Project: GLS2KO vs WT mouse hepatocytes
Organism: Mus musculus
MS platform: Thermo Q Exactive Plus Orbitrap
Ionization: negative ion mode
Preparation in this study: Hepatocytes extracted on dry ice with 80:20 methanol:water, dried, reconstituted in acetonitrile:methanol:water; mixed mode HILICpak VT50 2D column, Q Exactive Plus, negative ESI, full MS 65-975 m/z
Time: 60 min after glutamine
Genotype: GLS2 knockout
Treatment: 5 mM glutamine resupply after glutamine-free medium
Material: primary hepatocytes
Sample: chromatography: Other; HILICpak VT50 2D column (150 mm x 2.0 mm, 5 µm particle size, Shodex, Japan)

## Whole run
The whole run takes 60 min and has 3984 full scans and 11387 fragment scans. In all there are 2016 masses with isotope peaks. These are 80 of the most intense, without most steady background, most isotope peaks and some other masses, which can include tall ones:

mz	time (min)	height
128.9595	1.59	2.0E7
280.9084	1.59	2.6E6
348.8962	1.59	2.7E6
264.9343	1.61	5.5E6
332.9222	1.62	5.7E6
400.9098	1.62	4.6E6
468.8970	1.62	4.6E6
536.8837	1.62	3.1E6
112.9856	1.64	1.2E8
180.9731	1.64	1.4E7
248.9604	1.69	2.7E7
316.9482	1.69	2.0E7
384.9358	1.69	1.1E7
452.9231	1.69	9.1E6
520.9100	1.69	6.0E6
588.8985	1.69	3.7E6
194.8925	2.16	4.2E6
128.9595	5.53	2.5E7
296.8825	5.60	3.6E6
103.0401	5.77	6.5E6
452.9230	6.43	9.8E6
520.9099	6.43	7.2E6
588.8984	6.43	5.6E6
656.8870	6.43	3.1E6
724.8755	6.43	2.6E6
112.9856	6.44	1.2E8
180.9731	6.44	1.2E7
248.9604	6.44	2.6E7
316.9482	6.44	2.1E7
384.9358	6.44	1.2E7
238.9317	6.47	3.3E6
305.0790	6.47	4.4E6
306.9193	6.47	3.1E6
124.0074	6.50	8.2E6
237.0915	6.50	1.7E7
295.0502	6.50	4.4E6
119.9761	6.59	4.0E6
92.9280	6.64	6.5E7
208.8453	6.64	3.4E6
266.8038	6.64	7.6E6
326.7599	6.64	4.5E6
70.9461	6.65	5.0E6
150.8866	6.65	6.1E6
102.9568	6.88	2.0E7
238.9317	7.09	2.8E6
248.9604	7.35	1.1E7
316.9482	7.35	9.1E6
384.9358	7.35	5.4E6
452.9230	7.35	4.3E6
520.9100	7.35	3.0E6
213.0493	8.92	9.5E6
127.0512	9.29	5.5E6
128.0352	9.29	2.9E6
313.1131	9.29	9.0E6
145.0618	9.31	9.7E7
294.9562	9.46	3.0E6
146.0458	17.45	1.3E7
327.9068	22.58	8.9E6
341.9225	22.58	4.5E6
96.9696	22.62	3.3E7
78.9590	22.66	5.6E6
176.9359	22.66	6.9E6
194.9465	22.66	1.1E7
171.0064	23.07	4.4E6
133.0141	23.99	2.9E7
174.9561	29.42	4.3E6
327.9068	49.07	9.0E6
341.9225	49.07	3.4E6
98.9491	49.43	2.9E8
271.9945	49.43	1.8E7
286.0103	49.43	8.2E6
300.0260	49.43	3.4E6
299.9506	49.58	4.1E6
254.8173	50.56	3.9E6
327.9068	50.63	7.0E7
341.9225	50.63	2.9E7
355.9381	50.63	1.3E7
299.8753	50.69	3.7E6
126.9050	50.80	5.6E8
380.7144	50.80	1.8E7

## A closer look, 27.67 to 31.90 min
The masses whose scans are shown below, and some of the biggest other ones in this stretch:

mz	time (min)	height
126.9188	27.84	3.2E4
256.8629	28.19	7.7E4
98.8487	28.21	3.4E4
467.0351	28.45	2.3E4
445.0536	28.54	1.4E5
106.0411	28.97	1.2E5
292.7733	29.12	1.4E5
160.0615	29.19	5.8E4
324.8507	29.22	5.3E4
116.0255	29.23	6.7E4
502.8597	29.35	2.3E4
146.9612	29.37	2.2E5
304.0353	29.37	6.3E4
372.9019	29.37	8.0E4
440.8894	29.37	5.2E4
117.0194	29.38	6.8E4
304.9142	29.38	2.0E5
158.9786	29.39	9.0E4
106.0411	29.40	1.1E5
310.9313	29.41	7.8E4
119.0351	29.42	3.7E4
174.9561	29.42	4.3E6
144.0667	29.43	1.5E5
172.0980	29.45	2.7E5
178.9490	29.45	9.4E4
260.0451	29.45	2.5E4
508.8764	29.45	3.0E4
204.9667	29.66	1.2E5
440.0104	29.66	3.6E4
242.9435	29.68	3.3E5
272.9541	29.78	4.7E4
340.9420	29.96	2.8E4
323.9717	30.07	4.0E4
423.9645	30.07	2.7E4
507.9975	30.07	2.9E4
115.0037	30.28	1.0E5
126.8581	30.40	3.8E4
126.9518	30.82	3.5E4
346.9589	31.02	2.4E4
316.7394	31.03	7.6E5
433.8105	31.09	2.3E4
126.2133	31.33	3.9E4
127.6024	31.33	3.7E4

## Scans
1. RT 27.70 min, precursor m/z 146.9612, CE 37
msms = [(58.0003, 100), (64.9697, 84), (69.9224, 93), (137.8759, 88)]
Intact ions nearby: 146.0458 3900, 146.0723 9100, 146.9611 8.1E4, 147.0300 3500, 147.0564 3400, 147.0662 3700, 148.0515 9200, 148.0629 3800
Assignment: Likely inorganic or metal-containing ion. Estimated probability 0.65.

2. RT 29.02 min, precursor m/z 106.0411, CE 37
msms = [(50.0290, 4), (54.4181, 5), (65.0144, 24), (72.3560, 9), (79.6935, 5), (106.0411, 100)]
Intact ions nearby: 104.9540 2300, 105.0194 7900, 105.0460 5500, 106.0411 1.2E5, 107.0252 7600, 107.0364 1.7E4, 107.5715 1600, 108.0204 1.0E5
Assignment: Composition C5H4N3-; not identified further. This scan alone may not settle the call. Estimated probability 0.97.
Peak formulas, by exact mass: m/z 65.0144 C3HN2- loss of C2H3N | m/z 106.0411 C5H4N3- precursor

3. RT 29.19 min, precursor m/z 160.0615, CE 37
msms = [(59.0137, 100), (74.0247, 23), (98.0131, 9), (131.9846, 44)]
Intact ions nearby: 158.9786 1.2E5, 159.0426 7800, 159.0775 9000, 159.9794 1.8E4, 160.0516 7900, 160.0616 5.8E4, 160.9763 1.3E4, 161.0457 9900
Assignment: Composition C6H10NO4-; not identified further. Estimated probability 0.99.
Peak formulas, by exact mass: m/z 59.0137 C2H3O2- | m/z 74.0247 C2H4NO2- loss of C4H6O2

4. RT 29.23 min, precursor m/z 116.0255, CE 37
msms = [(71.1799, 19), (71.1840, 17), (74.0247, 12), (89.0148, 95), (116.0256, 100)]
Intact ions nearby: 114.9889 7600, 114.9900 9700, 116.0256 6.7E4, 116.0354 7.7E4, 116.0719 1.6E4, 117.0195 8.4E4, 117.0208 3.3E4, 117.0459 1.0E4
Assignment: C6H2N3-; most likely C6H3N3 as [M-H]-. No structure assigned. Estimated probability 0.99. The spectrum may be mixed.
Possible structures for C6H3N3 [M-H]- (probability): prop-1-ene-1,1,3-tricarbonitrile, N#CCC=C(C#N)C#N (11%) | 1H-pyrrole-3,4-dicarbonitrile, N#Cc1c[nH]cc1C#N (4%) | 1H-pyrrole-2,3-dicarbonitrile, N#Cc1cc[nH]c1C#N (3%) | not listed (82%)

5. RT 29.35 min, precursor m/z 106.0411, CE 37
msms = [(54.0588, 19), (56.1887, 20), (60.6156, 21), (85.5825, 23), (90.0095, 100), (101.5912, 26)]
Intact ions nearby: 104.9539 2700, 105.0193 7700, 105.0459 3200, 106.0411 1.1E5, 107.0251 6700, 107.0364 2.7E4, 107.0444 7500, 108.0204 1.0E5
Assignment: Composition C5H4N3-; not identified further. This scan alone may not settle the call. Some main peaks are unassigned, so the spectrum may be mixed.

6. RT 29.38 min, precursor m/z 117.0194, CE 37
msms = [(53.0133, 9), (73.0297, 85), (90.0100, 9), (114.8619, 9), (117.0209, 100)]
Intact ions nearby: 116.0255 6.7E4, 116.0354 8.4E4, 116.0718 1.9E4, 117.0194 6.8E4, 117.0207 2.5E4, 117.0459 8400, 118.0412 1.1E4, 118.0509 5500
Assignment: Composition C4H5O4-; not identified further. Estimated probability 1.00.
Peak formulas, by exact mass: m/z 73.0297 C3H5O2- loss of CO2

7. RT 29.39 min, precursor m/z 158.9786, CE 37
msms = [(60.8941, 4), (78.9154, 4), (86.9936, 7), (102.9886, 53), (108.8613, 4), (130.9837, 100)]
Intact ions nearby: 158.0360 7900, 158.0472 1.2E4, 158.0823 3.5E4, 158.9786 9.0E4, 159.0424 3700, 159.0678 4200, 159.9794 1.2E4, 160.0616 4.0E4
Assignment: Likely magnesium adduct ion: MgC3H3O6-. Estimated probability 0.86.

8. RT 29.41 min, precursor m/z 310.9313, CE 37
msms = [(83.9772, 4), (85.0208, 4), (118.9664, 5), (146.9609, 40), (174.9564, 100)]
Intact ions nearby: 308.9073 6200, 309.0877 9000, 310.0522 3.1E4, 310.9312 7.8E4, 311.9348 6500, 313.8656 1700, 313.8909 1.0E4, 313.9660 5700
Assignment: Likely inorganic or metal-containing ion. This scan alone may not settle the call. Estimated probability 0.78.

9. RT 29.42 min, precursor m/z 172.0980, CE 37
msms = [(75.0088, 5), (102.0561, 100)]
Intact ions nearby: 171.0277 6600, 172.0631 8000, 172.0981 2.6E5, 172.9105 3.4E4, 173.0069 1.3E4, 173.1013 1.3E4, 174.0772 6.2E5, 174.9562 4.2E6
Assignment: C8H14NO3-; most likely C8H15NO3 as [M-H]-. No structure assigned. Estimated probability 0.98. Class: Carboxylic acids and derivatives.
Peak formulas, by exact mass: m/z 75.0088 C2H3O3- loss of C6H11N | m/z 102.0561 C4H8NO2- loss of C4H6O

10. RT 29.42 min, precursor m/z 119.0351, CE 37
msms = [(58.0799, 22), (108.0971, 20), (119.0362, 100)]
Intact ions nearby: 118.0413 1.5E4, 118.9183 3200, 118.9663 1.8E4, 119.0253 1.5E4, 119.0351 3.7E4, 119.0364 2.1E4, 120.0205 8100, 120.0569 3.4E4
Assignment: Composition C4H7O4-; not identified further. This scan alone may not settle the call. The spectrum may be mixed.

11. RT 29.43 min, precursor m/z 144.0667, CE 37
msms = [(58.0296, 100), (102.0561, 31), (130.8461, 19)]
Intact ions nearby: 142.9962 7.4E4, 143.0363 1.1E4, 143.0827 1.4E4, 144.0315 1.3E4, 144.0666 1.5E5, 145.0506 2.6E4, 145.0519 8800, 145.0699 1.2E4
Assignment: C6H10NO3-; most likely C6H11NO3 as [M-H]-. No structure assigned. Estimated probability 0.90.
Peak formulas, by exact mass: m/z 58.0296 C2H4NO- loss of C4H6O2 | m/z 102.0561 C4H8NO2- loss of C2H2O

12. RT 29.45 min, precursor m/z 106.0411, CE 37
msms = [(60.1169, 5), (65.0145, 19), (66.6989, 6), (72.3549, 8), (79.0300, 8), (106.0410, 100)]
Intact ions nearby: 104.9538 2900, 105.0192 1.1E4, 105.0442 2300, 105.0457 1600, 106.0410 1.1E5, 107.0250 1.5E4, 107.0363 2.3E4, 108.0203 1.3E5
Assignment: Composition C5H4N3-; not identified further. Estimated probability 1.00.
Peak formulas, by exact mass: m/z 65.0145 C3HN2- loss of C2H3N | m/z 79.0300 C4H3N2- loss of HCN | m/z 106.0410 C5H4N3- precursor

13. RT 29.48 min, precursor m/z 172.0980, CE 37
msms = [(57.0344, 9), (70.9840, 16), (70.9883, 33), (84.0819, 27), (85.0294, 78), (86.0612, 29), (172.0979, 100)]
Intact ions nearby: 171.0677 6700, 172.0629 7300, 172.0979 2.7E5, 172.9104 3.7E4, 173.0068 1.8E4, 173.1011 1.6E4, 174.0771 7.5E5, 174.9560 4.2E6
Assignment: Composition C8H14NO3-; not identified further. Estimated probability 1.00.
Peak formulas, by exact mass: m/z 57.0344 C3H5O- | m/z 84.0819 C5H10N- loss of C3H4O3 | m/z 85.0294 C4H5O2- loss of C4H9NO | m/z 86.0612 C4H8NO- loss of C4H6O2 | m/z 172.0979 C8H14NO3- precursor

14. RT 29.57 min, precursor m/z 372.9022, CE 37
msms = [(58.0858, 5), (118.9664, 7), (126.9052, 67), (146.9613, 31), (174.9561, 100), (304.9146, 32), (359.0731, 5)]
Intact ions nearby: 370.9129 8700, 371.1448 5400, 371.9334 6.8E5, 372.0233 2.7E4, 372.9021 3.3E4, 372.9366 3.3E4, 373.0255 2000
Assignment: Likely inorganic or metal-containing ion. Estimated probability 0.80. The spectrum may be mixed.

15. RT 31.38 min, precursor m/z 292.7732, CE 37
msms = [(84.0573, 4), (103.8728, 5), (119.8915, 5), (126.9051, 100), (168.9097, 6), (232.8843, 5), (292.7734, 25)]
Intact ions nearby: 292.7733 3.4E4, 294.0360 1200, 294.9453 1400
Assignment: Likely inorganic or metal-containing ion. Estimated probability 0.65.

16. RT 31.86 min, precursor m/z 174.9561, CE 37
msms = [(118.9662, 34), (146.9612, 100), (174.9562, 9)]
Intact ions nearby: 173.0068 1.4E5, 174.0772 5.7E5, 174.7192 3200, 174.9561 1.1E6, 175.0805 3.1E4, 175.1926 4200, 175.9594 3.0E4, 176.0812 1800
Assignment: Likely inorganic or metal-containing ion. Estimated probability 0.80.

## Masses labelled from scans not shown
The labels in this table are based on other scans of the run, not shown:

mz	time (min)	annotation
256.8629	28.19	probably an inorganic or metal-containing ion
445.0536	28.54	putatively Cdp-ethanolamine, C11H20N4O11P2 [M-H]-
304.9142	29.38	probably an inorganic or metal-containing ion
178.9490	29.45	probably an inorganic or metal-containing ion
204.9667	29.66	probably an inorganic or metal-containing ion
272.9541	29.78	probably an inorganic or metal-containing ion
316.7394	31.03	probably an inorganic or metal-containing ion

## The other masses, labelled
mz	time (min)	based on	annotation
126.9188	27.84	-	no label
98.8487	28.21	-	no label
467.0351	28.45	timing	probably [M+Na-2H]- of the molecule that gives 445.0536 (putatively Cdp-ethanolamine)
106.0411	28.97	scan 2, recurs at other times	probably C5H4N3- (perhaps background, or a peak's tail)
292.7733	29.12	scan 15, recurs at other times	probably an inorganic or metal-containing ion (perhaps background, or a peak's tail)
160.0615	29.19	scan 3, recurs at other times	C6H10NO4- (perhaps background, or a peak's tail)
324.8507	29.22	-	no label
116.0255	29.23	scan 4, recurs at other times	probably C6H3N3 [M-H]- (the spectrum may be mixed) (perhaps background, or a peak's tail)
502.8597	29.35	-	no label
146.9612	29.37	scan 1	probably an inorganic or metal-containing ion
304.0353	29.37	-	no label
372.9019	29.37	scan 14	probably an inorganic or metal-containing ion
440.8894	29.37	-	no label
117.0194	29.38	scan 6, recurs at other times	C4H5O4- (perhaps background, or a peak's tail)
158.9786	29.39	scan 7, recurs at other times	probably a magnesium adduct ion (perhaps background, or a peak's tail)
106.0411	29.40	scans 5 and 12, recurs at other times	probably C5H4N3- (the spectrum may be mixed) (perhaps background, or a peak's tail)
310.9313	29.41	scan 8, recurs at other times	probably an inorganic or metal-containing ion (perhaps background, or a peak's tail)
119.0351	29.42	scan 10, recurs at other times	probably C4H7O4- (the spectrum may be mixed) (perhaps background, or a peak's tail)
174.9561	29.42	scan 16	probably an inorganic or metal-containing ion
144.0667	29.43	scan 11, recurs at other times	probably C6H11NO3 [M-H]- (perhaps background, or a peak's tail)
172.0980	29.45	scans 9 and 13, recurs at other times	probably C8H15NO3 [M-H]- (perhaps background, or a peak's tail)
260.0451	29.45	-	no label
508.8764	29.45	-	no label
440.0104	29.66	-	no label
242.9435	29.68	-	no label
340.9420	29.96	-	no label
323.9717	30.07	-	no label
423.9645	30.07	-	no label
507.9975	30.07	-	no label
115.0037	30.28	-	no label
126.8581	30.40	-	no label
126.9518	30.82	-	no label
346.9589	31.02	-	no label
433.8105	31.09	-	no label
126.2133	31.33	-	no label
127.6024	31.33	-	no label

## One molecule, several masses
- At 28.54 min, 2 masses probably come from one molecule, putatively Cdp-ethanolamine (C11H20N4O11P2): 445.0536 [M-H]- and 467.0351 [M+Na-2H]-.